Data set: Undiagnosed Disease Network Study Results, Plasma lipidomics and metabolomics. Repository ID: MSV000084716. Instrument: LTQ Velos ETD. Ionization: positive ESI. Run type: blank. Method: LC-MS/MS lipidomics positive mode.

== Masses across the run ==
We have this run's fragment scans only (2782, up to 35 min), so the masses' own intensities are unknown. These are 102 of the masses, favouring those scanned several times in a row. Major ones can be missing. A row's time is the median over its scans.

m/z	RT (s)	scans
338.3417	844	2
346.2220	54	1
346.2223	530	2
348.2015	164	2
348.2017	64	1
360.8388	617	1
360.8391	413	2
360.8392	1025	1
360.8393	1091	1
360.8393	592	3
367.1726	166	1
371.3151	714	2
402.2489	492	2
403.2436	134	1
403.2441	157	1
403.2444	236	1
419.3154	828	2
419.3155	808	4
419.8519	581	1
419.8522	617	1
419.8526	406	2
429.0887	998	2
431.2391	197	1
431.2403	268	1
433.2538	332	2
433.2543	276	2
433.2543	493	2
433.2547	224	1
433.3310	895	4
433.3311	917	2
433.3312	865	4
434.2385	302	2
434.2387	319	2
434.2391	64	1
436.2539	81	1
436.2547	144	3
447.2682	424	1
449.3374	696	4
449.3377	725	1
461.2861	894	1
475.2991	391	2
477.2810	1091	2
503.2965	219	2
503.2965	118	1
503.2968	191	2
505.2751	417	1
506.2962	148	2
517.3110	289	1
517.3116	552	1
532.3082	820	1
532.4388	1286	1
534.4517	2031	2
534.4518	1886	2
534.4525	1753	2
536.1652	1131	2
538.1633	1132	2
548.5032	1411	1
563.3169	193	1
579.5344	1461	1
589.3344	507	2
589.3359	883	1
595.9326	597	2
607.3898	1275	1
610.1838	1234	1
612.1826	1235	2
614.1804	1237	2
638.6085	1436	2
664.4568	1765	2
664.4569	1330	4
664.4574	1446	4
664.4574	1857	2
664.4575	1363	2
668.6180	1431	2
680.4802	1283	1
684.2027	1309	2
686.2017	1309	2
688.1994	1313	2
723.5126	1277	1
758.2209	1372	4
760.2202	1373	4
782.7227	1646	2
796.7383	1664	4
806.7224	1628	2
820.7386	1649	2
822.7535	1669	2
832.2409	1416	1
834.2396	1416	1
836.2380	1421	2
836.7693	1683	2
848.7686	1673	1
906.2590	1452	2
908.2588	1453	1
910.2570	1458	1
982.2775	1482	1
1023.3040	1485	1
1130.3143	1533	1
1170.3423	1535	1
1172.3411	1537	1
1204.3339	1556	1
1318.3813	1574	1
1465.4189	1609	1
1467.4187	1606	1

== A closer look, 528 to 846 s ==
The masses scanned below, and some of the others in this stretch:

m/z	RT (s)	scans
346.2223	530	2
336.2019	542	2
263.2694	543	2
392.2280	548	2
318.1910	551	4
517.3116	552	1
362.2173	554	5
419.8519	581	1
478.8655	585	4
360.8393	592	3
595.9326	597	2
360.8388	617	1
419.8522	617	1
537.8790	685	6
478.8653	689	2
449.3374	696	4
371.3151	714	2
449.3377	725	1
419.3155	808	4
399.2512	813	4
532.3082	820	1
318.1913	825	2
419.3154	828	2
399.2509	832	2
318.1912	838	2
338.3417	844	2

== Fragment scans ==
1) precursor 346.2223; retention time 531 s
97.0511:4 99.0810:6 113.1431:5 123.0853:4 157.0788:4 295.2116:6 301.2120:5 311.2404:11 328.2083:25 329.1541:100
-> Composition C17H32NO6+; not identified further. A better scan would help confirm this. Some main peaks are unassigned, so the spectrum may be mixed.

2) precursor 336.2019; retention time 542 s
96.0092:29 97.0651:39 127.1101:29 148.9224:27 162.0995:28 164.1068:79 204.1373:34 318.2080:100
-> Best ion formula, uncertain: C15H30NO7+. This ion alone may not settle the call.

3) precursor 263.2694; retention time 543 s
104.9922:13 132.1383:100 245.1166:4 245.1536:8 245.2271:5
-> Best ion formula, uncertain: C14H35N2O2+. Confidence 0.74.
Fragment ions:
- 132.1383 = C7H18NO+ loss of C7H17NO

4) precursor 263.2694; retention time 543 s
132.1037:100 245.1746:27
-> Best ion formula, uncertain: C14H35N2O2+. A better scan would help confirm this. Some main peaks are unassigned, so the spectrum may be mixed.

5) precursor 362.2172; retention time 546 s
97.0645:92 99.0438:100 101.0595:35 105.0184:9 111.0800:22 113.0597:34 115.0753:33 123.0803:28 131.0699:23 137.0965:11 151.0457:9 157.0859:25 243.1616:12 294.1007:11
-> Ion C17H32NO7+, likely [M+NH4]+ of C17H28O7; structure open. Confidence 0.79.
Fragment ions:
- 97.0645 = C6H9O+
- 99.0438 = C5H7O2+
- 101.0595 = C5H9O2+
- 105.0184 = C3H5O4+
- 111.0800 = C7H11O+
- 113.0597 = C6H9O2+
- 115.0753 = C6H11O2+
- 123.0803 = C8H11O+
- 131.0699 = C6H11O3+
- 137.0965 = C9H13O+
- 157.0859 = C8H13O3+
- 243.1616 = C16H21NO+•

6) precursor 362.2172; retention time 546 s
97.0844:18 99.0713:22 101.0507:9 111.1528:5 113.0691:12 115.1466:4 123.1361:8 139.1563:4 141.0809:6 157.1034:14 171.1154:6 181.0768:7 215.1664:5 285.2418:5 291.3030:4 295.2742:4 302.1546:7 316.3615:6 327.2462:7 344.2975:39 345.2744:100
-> Composition C17H32NO7+; not identified further. A better scan would help confirm this.

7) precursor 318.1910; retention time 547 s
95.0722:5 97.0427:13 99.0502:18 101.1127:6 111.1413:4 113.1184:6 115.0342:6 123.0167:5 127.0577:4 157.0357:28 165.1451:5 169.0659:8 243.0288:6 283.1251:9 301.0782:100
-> Composition C15H28NO6+; not identified further. A better scan would help confirm this. Some main peaks are unassigned, so the spectrum may be mixed.

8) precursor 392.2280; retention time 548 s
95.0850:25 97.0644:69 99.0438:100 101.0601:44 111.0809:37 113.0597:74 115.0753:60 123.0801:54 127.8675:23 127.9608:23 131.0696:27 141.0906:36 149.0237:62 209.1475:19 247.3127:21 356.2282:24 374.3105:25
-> Formula candidates: C18H34NO8+ 0.84. Under C18H34NO8+: fragments: 149.0237 C8H5O3+, 141.0906 C8H13O2+, 131.0696 C6H11O3+, 123.0801 C8H11O+, 115.0753 C6H11O2+, 113.0597 C6H9O2+, 111.0809 C7H11O+, 101.0601 C5H9O2+, 99.0438 C5H7O2+, 97.0644 C6H9O+, 95.0850 C7H11+.

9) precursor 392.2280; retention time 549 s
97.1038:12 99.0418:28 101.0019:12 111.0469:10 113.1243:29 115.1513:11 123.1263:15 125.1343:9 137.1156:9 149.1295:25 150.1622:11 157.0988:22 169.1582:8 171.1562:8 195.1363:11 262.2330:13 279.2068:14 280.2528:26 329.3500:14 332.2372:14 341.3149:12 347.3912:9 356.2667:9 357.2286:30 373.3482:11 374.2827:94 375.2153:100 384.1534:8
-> Best ion formula, uncertain: C18H34NO8+. A better scan would help confirm this.

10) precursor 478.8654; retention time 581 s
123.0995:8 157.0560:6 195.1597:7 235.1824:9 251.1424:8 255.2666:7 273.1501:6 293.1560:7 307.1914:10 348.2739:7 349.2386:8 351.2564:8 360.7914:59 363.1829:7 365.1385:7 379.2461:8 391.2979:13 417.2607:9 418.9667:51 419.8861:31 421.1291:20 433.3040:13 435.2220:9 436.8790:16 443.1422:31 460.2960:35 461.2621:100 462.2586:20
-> Likely inorganic or metal-containing ion. A better scan would help confirm this. Confidence 0.78.

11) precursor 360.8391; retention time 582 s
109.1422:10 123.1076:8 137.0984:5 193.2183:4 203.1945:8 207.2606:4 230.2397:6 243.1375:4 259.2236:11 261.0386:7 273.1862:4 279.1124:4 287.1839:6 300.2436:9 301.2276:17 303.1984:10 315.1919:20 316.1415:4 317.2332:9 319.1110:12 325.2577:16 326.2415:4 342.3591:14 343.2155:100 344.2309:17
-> Likely inorganic or metal-containing ion. A better scan would help confirm this. Confidence 0.75.

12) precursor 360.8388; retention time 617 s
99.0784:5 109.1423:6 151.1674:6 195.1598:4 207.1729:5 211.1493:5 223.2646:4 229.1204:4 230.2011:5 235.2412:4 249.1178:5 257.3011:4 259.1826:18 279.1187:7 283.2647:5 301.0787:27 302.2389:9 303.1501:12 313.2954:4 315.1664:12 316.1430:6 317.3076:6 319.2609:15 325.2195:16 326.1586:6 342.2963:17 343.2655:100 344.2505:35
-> Likely inorganic or metal-containing ion. A better scan would help confirm this. Confidence 0.59.

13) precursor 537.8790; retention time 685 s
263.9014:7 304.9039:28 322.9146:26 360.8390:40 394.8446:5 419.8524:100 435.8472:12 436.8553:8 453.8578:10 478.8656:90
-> Likely inorganic or metal-containing ion. Confidence 0.80.

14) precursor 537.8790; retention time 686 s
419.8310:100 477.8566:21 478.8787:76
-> Likely inorganic or metal-containing ion. A better scan would help confirm this. Confidence 0.76.

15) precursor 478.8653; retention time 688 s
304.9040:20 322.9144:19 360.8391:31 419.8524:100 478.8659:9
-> Likely inorganic or metal-containing ion. Confidence 0.80.

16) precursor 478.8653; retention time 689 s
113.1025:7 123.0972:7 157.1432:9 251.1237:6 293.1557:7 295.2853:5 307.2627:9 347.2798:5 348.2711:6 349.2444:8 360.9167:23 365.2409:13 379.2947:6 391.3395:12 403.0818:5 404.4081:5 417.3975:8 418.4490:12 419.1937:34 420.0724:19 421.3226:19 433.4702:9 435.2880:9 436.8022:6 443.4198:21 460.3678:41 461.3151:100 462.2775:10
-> Likely inorganic or metal-containing ion. A better scan would help confirm this. Confidence 0.78.

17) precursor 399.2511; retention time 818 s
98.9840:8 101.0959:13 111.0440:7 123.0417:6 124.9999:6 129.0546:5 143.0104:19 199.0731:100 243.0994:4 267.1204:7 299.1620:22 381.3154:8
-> Tentative: Tri(butoxyethyl)phosphate (C18H39O7P, [M+H]+), CCCCOCCOP(=O)(OCCOCCCC)OCCOCCCC, or a close isomer.
Fragment ions:
- 98.9840 = H4O4P+
- 101.0959 = C6H13O+
- 124.9999 = C2H6O4P+
- 143.0104 = C2H8O5P+
- 199.0731 = C6H16O5P+
- 243.0994 = C8H20O6P+ loss of C10H20O
- 299.1620 = C12H28O6P+ loss of C6H12O

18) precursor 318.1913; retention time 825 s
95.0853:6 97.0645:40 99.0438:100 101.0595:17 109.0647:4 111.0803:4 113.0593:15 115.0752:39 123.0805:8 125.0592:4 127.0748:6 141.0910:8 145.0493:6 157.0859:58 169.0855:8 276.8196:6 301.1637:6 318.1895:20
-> Composition C15H28NO6+; not identified further. Confidence 0.99.
Fragment ions:
- 95.0853 = C7H11+
- 97.0645 = C6H9O+
- 99.0438 = C5H7O2+
- 101.0595 = C5H9O2+
- 109.0647 = C7H9O+
- 111.0803 = C7H11O+
- 113.0593 = C6H9O2+
- 115.0752 = C6H11O2+
- 123.0805 = C8H11O+ loss of C7H17NO5
- 125.0592 = C7H9O2+ loss of C8H19NO4
- 127.0748 = C7H11O2+ loss of C8H17NO4
- 141.0910 = C8H13O2+ loss of C7H15NO4
- 145.0493 = C6H9O4+ loss of C9H19NO2
- 157.0859 = C8H13O3+ loss of C7H15NO3
- 169.0855 = C9H13O3+ loss of C6H15NO3
- 301.1637 = C15H25O6+ loss of NH3
- 318.1895 = precursor

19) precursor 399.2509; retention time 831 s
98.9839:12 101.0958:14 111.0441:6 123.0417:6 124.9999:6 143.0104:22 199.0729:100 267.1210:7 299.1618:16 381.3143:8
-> C18H39O7P, [M+H]+: Tri(butoxyethyl)phosphate or an isomer (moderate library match). CCCCOCCOP(=O)(OCCOCCCC)OCCOCCCC.
Fragment ions:
- 124.9999 = C2H6O4P+
- 143.0104 = C2H8O5P+
- 199.0729 = C6H16O5P+
- 299.1618 = C12H28O6P+ loss of C6H12O

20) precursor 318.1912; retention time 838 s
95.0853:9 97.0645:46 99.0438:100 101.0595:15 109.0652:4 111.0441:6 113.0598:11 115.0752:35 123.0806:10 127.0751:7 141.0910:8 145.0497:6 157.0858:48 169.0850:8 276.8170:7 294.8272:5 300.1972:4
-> Ion C15H28NO6+, likely [M+NH4]+ of C15H24O6; structure open. Confidence 0.93.
Fragment ions:
- 95.0853 = C7H11+
- 97.0645 = C6H9O+
- 99.0438 = C5H7O2+
- 101.0595 = C5H9O2+
- 109.0652 = C7H9O+
- 111.0441 = C6H7O2+
- 113.0598 = C6H9O2+
- 115.0752 = C6H11O2+
- 123.0806 = C8H11O+ loss of C7H17NO5
- 127.0751 = C7H11O2+ loss of C8H17NO4
- 141.0910 = C8H13O2+ loss of C7H15NO4
- 145.0497 = C6H9O4+ loss of C9H19NO2
- 157.0858 = C8H13O3+ loss of C7H15NO3
- 169.0850 = C9H13O3+ loss of C6H15NO3

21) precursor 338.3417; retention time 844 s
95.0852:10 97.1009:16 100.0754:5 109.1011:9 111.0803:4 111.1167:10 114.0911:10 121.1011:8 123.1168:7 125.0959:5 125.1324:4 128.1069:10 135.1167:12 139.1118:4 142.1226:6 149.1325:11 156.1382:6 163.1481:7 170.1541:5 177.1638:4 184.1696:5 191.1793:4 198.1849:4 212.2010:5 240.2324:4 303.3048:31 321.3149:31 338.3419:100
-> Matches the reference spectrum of FA 22:1 amide: C22H43NO, ion [M+H]+.
Fragment ions:
- 95.0852 = C7H11+
- 97.1009 = C7H13+
- 100.0754 = C5H10NO+
- 109.1011 = C8H13+
- 111.0803 = C7H11O+
- 111.1167 = C8H15+
- 114.0911 = C6H12NO+
- 121.1011 = C9H13+
- 123.1168 = C9H15+
- 125.0959 = C8H13O+
- 125.1324 = C9H17+
- 128.1069 = C7H14NO+
- 135.1167 = C10H15+
- 139.1118 = C9H15O+ loss of C13H29N
- 142.1226 = C8H16NO+ loss of C14H28
- 149.1325 = C11H17+
- 156.1382 = C9H18NO+ loss of C13H26
- 163.1481 = C12H19+
- 170.1541 = C10H20NO+ loss of C12H24
- 177.1638 = C13H21+
- 184.1696 = C11H22NO+ loss of C11H22
- 198.1849 = C12H24NO+ loss of C10H20
- 212.2010 = C13H26NO+ loss of C9H18
- 240.2324 = C15H30NO+ loss of C7H14
- 303.3048 = C22H39+ loss of H2O + NH3
- 321.3149 = C22H41O+ loss of NH3
- 338.3419 = precursor

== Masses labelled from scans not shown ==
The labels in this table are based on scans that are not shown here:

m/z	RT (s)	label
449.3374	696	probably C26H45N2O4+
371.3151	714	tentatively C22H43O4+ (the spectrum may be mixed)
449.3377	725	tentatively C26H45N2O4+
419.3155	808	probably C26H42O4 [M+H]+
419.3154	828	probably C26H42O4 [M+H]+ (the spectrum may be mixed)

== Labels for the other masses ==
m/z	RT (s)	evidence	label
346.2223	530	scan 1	probably C17H32NO6+ (the spectrum may be mixed)
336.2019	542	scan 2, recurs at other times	tentatively C15H30NO7+ (perhaps background, or a peak's tail)
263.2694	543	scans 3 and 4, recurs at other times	tentatively C14H35N2O2+ (perhaps background, or a peak's tail)
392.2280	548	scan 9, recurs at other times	tentatively C18H34NO8+ (perhaps background, or a peak's tail)
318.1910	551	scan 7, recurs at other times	probably C15H28NO6+ (the spectrum may be mixed) (perhaps background, or a peak's tail)
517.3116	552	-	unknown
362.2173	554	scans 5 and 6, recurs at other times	probably C17H28O7 [M+NH4]+ (perhaps background, or a peak's tail)
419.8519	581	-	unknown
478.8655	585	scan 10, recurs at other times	probably an inorganic or metal-containing ion (perhaps background, or a peak's tail)
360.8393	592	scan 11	probably an inorganic or metal-containing ion
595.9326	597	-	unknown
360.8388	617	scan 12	probably an inorganic or metal-containing ion
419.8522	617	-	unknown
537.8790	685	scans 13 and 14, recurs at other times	probably an inorganic or metal-containing ion (perhaps background, or a peak's tail)
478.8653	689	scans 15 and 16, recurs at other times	probably an inorganic or metal-containing ion (perhaps background, or a peak's tail)
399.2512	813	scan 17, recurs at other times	tentatively Tri(butoxyethyl)phosphate or an isomer, C18H39O7P [M+H]+, usually a lab contaminant (perhaps background, or a peak's tail)
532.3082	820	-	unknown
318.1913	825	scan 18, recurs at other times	C15H28NO6+ (perhaps background, or a peak's tail)
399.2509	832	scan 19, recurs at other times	tentatively Tri(butoxyethyl)phosphate or an isomer, C18H39O7P [M+H]+, usually a lab contaminant (perhaps background, or a peak's tail)
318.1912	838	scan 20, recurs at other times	probably C15H24O6 [M+NH4]+ (perhaps background, or a peak's tail)
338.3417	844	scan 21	putatively FA 22:1 amide, C22H43NO [M+H]+, usually a lab contaminant